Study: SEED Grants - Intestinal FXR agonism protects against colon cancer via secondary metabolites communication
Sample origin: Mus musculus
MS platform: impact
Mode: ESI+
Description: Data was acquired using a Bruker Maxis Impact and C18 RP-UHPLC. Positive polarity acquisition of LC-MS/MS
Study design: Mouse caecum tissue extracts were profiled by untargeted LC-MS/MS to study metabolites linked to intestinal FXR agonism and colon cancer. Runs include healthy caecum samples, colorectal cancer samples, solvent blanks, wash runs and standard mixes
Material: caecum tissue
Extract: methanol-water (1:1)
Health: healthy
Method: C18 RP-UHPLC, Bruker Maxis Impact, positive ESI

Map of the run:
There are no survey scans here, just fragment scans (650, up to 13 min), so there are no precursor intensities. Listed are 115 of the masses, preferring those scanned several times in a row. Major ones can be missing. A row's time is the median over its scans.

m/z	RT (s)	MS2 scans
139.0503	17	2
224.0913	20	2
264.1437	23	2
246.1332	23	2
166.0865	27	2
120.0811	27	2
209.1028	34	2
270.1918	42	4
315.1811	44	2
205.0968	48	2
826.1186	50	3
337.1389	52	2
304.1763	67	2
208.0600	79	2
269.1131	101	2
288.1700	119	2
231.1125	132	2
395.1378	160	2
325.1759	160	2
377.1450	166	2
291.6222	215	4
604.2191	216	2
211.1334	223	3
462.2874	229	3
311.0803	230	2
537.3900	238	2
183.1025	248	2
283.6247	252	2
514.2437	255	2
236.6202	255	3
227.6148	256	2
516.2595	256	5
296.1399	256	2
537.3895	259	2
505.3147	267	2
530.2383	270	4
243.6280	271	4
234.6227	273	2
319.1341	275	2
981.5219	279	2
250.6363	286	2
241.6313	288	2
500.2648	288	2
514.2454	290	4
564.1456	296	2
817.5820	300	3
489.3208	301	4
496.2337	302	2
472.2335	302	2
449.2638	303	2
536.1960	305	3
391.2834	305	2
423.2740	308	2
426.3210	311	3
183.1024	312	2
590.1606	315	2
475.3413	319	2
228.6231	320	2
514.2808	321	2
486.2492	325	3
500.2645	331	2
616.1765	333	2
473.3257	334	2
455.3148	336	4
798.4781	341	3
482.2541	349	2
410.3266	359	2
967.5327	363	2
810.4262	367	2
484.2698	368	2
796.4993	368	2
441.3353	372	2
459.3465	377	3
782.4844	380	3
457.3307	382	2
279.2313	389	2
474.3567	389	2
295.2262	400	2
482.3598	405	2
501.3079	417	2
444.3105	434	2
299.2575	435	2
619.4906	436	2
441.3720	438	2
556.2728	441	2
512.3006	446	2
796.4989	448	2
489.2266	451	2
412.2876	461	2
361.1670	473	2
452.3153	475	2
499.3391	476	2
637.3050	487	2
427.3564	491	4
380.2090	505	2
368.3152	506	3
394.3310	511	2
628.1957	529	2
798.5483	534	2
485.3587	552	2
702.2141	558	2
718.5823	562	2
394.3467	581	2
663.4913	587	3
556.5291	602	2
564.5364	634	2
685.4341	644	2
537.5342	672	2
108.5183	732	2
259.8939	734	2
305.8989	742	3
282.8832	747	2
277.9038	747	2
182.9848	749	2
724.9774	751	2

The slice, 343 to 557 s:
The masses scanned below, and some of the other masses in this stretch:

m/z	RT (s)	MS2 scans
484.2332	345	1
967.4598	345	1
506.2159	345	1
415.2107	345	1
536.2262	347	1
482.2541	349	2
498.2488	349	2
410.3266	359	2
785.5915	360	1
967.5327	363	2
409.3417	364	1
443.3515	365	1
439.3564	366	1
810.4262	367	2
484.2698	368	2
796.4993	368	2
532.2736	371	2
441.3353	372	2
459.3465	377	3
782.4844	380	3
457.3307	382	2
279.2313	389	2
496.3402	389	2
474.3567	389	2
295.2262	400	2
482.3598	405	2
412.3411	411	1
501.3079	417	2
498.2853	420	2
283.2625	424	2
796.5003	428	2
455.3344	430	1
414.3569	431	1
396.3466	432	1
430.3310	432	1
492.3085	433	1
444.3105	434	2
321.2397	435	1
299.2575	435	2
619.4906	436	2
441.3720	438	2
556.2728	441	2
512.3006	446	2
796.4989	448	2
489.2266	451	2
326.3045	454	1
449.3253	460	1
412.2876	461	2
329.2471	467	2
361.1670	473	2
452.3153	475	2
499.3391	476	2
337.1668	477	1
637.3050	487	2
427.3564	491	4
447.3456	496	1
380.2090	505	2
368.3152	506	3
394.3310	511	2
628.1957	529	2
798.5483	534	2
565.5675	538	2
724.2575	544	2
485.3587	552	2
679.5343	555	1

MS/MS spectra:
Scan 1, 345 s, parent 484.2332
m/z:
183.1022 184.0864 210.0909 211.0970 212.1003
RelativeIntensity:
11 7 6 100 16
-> [M+H]+ of C28H29N5O3; a weak lead is CN(C(=O)Oc1cccc(-c2ccc(N3CCOCC3)cc2)c1)C1(c2ccnc(C#N)n2)CCCC1 or something close to it.
Fragment ions: 183.1022 = C10H15O3+ | 184.0864 = C11H10N3+ | 210.0909 = C14H12NO+ | 211.0970 = C12H11N4+

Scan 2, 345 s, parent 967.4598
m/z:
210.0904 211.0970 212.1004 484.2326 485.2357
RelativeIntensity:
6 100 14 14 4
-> Appears at about the same time as scan 1, and the two masses fit one molecule, C28H29N5O3, as [M+H]+ there and [2M+H]+ here. The ion is then C56H59N10O6+.

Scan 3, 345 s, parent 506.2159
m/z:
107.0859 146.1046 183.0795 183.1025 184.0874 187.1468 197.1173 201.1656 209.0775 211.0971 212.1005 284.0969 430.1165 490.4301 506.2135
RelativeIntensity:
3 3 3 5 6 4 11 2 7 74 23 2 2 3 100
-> Appears at about the same time as scan 1, and together they fit one molecule, C28H29N5O3, as [M+H]+ there and [M+Na]+ here. So this ion is probably C28H29N5NaO3+.
Fragment ions: 183.1025 = C10H15O3+ | 184.0874 = C11H10N3+ | 197.1173 = C11H17O3+ | 506.2135 = C28H29N5NaO3+ precursor

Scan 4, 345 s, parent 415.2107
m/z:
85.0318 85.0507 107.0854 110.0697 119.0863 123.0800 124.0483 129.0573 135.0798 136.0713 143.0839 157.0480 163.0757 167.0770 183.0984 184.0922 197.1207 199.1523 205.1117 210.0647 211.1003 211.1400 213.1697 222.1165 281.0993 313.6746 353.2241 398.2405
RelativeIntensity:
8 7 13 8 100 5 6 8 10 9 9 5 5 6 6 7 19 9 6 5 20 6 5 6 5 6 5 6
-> Ion formula C24H31O6+; adduct and structure open. This scan alone may not settle the call.
Fragment ions: 107.0854 = C8H11+ | 119.0863 = C9H11+ | 123.0800 = C8H11O+ | 135.0798 = C9H11O+ | 163.0757 = C10H11O2+

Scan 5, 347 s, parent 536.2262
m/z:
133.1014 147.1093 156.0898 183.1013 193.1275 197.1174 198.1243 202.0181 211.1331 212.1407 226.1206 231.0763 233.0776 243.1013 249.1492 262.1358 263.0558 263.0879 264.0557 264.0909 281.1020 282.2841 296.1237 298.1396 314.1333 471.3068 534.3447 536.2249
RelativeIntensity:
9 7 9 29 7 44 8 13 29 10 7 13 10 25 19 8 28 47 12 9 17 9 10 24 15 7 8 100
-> Small ions: 133.1014 C10H13+. Candidate ion formulas, none certain: C22H38N3O10S+, score 0.09. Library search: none.

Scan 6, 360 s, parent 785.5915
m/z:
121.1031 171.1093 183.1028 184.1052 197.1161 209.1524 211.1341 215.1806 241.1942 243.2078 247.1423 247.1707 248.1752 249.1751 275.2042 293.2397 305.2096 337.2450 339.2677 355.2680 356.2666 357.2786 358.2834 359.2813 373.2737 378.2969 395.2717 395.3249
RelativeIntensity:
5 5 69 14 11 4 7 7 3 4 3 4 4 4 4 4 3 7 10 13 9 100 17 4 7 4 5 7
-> Ion formula C48H81O8+; adduct and structure open.

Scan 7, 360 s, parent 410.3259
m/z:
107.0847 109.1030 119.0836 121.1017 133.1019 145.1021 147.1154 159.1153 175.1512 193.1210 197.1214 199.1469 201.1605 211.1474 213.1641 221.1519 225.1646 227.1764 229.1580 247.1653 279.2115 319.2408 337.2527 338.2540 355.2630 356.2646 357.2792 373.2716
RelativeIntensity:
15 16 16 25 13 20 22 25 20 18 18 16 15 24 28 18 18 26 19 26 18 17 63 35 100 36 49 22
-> Ion formula C24H44NO4+; adduct and structure open. This scan alone may not settle the call. Some main peaks are unassigned, so the spectrum may be mixed.

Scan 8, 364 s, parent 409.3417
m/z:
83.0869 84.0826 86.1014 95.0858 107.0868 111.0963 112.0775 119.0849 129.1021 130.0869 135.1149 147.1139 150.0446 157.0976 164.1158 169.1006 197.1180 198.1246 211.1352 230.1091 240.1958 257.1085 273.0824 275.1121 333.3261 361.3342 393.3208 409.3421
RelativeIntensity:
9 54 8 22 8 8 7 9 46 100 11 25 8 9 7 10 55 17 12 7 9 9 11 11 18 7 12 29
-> Tentatively the lipid FA 18:2 amide of lysine (C24H44N2O3, [M+H]+).
Fragment ions: 95.0858 = C7H11+ | 119.0849 = C9H11+ | 129.1021 = C6H13N2O+ | 130.0869 = C6H12NO2+ | 147.1139 = C6H15N2O2+ | 157.0976 = C7H13N2O2+ | 169.1006 = C13H13+ | 197.1180 = C11H17O3+ | 211.1352 = C15H17N+• | 240.1958 = C14H26NO2+ | 333.3261 = C22H41N2+ loss of C2H4O3 | 409.3421 = C24H45N2O3+ precursor

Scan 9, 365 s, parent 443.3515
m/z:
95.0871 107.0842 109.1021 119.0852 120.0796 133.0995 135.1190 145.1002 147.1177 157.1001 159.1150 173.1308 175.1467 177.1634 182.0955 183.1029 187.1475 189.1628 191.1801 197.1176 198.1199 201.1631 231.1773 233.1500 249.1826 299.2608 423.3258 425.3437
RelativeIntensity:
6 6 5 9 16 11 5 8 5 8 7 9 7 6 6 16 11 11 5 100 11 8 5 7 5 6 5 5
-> Candidate ion formulas, none certain: C29H47O3+, score 0.89. Under C29H47O3+: fragment formulas: 201.1631 C15H21+, 197.1176 C11H17O3+, 191.1801 C14H23+, 187.1475 C14H19+, 177.1634 C13H21+, 147.1177 C11H15+, 119.0852 C9H11+, 109.1021 C8H13+. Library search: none.

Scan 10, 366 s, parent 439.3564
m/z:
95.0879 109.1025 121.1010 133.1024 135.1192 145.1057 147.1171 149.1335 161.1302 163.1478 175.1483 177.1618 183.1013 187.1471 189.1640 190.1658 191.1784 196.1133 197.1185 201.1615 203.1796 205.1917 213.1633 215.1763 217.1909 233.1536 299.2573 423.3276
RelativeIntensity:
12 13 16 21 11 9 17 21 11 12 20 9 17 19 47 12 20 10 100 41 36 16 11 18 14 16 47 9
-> Ion formula probably C30H47O2+. Some main peaks are unassigned, so the spectrum may be mixed.

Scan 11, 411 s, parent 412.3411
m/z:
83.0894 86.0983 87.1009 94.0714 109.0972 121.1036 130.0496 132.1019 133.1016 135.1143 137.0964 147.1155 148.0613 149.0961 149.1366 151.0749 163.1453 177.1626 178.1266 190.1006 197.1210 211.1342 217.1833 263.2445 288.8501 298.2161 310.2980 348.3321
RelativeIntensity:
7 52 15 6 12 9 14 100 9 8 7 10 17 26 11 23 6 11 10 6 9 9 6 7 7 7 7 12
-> Ion formula C24H46NO4+; adduct and structure open.
Fragment ions: 130.0496 = C5H8NO3+ | 132.1019 = C6H14NO2+ | 133.1016 = C10H13+ | 137.0964 = C9H13O+ | 148.0613 = C5H10NO4+ | 149.0961 = C10H13O+ | 151.0749 = C9H11O2+

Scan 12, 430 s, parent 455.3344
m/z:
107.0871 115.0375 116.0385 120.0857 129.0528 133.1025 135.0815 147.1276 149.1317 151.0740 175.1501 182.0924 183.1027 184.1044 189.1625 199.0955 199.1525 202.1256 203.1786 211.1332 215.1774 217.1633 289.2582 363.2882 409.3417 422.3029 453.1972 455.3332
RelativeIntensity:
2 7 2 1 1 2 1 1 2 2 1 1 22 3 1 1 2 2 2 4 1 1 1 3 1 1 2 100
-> Ion formula probably C24H48NaO6+. This scan alone may not settle the call.

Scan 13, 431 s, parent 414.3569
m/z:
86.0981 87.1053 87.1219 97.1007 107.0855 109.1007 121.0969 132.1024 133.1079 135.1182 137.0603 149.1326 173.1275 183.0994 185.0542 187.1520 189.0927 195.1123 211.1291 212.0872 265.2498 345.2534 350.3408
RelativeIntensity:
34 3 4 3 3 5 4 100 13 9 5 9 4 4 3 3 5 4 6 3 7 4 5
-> Ion formula C24H48NO4+; adduct and structure open. This scan alone may not settle the call.
Fragment ions: 109.1007 = C8H13+ | 132.1024 = C6H14NO2+ | 137.0603 = C8H9O2+ | 149.1326 = C11H17+ | 350.3408 = C23H44NO+ loss of CH2O2 + H2O

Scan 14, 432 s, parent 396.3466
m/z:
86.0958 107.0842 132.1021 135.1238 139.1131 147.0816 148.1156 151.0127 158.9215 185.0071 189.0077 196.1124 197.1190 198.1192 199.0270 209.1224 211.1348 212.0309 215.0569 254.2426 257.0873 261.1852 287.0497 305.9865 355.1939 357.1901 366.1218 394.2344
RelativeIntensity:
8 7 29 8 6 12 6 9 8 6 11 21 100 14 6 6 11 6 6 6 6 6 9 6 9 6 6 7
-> Ion formula probably C24H46NO3+.

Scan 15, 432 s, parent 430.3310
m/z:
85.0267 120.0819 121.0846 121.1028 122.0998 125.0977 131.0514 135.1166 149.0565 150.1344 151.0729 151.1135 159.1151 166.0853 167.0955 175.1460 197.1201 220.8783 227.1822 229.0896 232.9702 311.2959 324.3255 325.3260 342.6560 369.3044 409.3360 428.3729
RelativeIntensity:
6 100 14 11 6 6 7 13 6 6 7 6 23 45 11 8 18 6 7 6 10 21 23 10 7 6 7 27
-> Ion formula C27H44NO3+; adduct and structure open.

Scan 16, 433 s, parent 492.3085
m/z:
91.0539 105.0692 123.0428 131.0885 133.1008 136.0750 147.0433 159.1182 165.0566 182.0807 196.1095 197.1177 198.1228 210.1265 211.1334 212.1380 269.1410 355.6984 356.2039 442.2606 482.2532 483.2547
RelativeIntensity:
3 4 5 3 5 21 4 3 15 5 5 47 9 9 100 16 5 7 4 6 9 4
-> Ion C31H42NO4+, likely [M+H]+ of C31H41NO4; structure open. This scan alone may not settle the call.
Fragment ions: 133.1008 = C10H13+ | 136.0750 = C8H10NO+ | 147.0433 = C9H7O2+ | 165.0566 = C12H7N+• | 182.0807 = C9H12NO3+ | 197.1177 = C11H17O3+ | 211.1334 = C12H19O3+

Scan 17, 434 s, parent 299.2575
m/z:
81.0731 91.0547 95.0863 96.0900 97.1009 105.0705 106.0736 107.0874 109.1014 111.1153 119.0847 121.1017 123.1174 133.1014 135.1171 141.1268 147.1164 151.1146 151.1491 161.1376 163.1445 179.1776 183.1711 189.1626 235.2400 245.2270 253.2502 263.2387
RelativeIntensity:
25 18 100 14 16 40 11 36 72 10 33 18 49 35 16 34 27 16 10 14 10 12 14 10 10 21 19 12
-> [M+H]+ of C18H34O3; best candidate, uncertain: 10-Oxooctadecanoic acid, CCCCCCCCC(=O)CCCCCCCCC(=O)O. Likely class: Fatty Acyls.
Candidates for C18H34O3 [M+H]+, with the chance of each: 62% 10-Oxooctadecanoic acid, CCCCCCCCC(=O)CCCCCCCCC(=O)O | 38% other
Fragment ions: 91.0547 = C7H7+ | 95.0863 = C7H11+ | 97.1009 = C7H13+ | 105.0705 = C8H9+ | 109.1014 = C8H13+ | 119.0847 = C9H11+ | 121.1017 = C9H13+ | 123.1174 = C9H15+ | 133.1014 = C10H13+ | 135.1171 = C10H15+ | 141.1268 = C9H17O+ | 147.1164 = C11H15+ | 151.1491 = C11H19+ | 245.2270 = C18H29+ loss of 3 H2O

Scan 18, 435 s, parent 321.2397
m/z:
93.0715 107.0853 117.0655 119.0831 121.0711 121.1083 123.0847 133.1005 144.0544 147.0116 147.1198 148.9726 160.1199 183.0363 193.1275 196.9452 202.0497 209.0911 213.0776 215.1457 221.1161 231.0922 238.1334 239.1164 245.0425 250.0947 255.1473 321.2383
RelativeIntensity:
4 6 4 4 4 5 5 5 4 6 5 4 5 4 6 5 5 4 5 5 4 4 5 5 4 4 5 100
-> Elutes with scan 17, and the two masses fit one molecule, C18H34O3, as [M+H]+ there and [M+Na]+ here. The ion is then C18H34NaO3+.

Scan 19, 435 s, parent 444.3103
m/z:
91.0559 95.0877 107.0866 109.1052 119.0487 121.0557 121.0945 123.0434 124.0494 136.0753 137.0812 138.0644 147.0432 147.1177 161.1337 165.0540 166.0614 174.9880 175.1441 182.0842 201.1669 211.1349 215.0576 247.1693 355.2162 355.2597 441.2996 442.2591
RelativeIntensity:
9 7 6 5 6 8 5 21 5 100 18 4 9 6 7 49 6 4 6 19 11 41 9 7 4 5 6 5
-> Probably FA 18:2 amide of tyrosine, C27H41NO4, as [M+H]+.
Fragment ions: 119.0487 = C8H7O+ | 123.0434 = C7H7O2+ | 136.0753 = C8H10NO+ | 147.0432 = C9H7O2+ | 147.1177 = C11H15+ | 165.0540 = C9H9O3+ | 211.1349 = C15H17N+• | 247.1693 = C16H23O2+

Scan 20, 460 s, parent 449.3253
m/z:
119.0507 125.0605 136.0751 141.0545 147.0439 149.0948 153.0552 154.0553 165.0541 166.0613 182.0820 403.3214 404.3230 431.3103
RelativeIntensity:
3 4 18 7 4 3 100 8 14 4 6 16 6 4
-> Ion C27H45O5+, likely [M+H]+ of C27H44O5; structure open.
Fragment ions: 125.0605 = C7H9O2+ | 141.0545 = C7H9O3+ | 153.0552 = C8H9O3+ | 165.0541 = C9H9O3+ | 403.3214 = C26H43O3+ loss of CH2O2

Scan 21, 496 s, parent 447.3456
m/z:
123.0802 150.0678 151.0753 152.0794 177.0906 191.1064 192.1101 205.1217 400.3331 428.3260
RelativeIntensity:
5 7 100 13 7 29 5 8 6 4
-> Ion formula C28H47O4+; adduct and structure open.
Fragment ions: 123.0802 = C8H11O+ | 151.0753 = C9H11O2+ | 177.0906 = C11H13O2+ | 191.1064 = C12H15O2+ | 205.1217 = C13H17O2+

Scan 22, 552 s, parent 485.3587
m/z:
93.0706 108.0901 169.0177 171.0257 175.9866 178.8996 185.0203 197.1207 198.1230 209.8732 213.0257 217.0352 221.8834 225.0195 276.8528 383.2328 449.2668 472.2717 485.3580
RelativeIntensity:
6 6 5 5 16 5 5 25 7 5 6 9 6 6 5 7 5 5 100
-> Ion formula probably C29H50NaO4+. Another ion of the same compound would help confirm this.

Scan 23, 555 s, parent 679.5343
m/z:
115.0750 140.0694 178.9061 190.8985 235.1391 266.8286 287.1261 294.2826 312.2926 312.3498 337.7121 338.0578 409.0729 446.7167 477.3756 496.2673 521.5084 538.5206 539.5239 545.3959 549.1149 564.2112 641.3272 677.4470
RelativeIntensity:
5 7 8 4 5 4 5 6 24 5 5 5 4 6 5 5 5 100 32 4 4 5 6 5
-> Tentatively the lipid PE-Cer 34:0;O3 (C36H75N2O7P, [M+H]+). This scan alone may not settle the call.
Fragment ions: 115.0750 = C6H11O2+ | 287.1261 = C10H24O7P+ | 538.5206 = C34H68NO3+

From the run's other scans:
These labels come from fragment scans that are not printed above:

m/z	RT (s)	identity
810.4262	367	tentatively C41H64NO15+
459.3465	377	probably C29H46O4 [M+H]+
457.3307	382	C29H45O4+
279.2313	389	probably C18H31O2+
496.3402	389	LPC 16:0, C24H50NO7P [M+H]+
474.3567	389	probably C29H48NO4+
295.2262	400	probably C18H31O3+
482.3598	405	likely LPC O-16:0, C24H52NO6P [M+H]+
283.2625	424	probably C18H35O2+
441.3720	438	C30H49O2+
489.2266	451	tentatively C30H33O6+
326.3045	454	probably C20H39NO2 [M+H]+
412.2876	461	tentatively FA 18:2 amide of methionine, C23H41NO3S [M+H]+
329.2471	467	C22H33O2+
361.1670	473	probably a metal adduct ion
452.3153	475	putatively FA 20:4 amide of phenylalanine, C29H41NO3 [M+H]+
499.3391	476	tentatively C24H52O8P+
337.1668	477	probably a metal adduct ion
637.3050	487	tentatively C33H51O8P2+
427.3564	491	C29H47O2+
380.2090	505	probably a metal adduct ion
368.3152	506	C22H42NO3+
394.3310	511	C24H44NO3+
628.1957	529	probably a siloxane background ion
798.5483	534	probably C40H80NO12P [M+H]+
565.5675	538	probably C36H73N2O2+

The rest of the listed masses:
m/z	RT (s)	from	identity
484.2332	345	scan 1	tentatively CN(C(=O)Oc1cccc(-c2ccc(N3CCOCC3)cc2)c1)C1(c2ccnc(C#N)n2)CCCC1 or an isomer, C28H29N5O3 [M+H]+
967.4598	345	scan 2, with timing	probably [2M+H]+ of the molecule that gives 484.2332 (C28H29N5O3)
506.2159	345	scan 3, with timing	probably [M+Na]+ of the molecule that gives 484.2332 (C28H29N5O3)
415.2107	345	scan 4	probably C24H31O6+
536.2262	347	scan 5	unassigned
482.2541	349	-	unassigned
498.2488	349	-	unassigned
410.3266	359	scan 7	probably C24H44NO4+ (the spectrum may be mixed)
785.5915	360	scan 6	probably C48H81O8+
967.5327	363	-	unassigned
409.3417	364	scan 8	tentatively FA 18:2 amide of lysine, C24H44N2O3 [M+H]+
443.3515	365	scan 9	unassigned
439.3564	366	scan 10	tentatively C30H47O2+ (the spectrum may be mixed)
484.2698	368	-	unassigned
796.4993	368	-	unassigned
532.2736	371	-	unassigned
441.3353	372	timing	probably [M+H-H2O]+ of the molecule that gives 459.3465 (C29H46O4)
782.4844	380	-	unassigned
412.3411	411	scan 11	C24H46NO4+
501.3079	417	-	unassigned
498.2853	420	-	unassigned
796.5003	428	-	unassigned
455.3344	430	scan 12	tentatively C24H48NaO6+
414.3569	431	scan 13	probably C24H48NO4+
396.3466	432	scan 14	tentatively C24H46NO3+
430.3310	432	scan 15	probably C27H44NO3+
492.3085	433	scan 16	probably C31H41NO4 [M+H]+
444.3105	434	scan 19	likely FA 18:2 amide of tyrosine, C27H41NO4 [M+H]+
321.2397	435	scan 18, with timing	probably [M+Na]+ of the molecule that gives 299.2575 (tentatively 10-Oxooctadecanoic acid)
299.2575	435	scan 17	tentatively 10-Oxooctadecanoic acid, C18H34O3 [M+H]+
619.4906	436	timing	probably [2M+Na]+ of the molecule that gives 299.2575 (tentatively 10-Oxooctadecanoic acid)
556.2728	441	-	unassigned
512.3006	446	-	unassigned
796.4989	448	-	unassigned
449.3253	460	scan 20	probably C27H44O5 [M+H]+
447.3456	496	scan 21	C28H47O4+
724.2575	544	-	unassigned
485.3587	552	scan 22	tentatively C29H50NaO4+
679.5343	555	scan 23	tentatively PE-Cer 34:0;O3, C36H75N2O7P [M+H]+

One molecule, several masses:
- At 345 s, 3 masses probably come from one molecule, tentatively CN(C(=O)Oc1cccc(-c2ccc(N3CCOCC3)cc2)c1)C1(c2ccnc(C#N)n2)CCCC1 or an isomer (C28H29N5O3): 484.2332 [M+H]+, 506.2159 [M+Na]+ and 967.4598 [2M+H]+.
- At 377 s, 2 masses probably come from one molecule, C29H46O4: 459.3465 [M+H]+ and 441.3353 [M+H-H2O]+.
- At 435 s, 3 masses probably come from one molecule, tentatively 10-Oxooctadecanoic acid (C18H34O3): 299.2575 [M+H]+, 321.2397 [M+Na]+ and 619.4906 [2M+Na]+.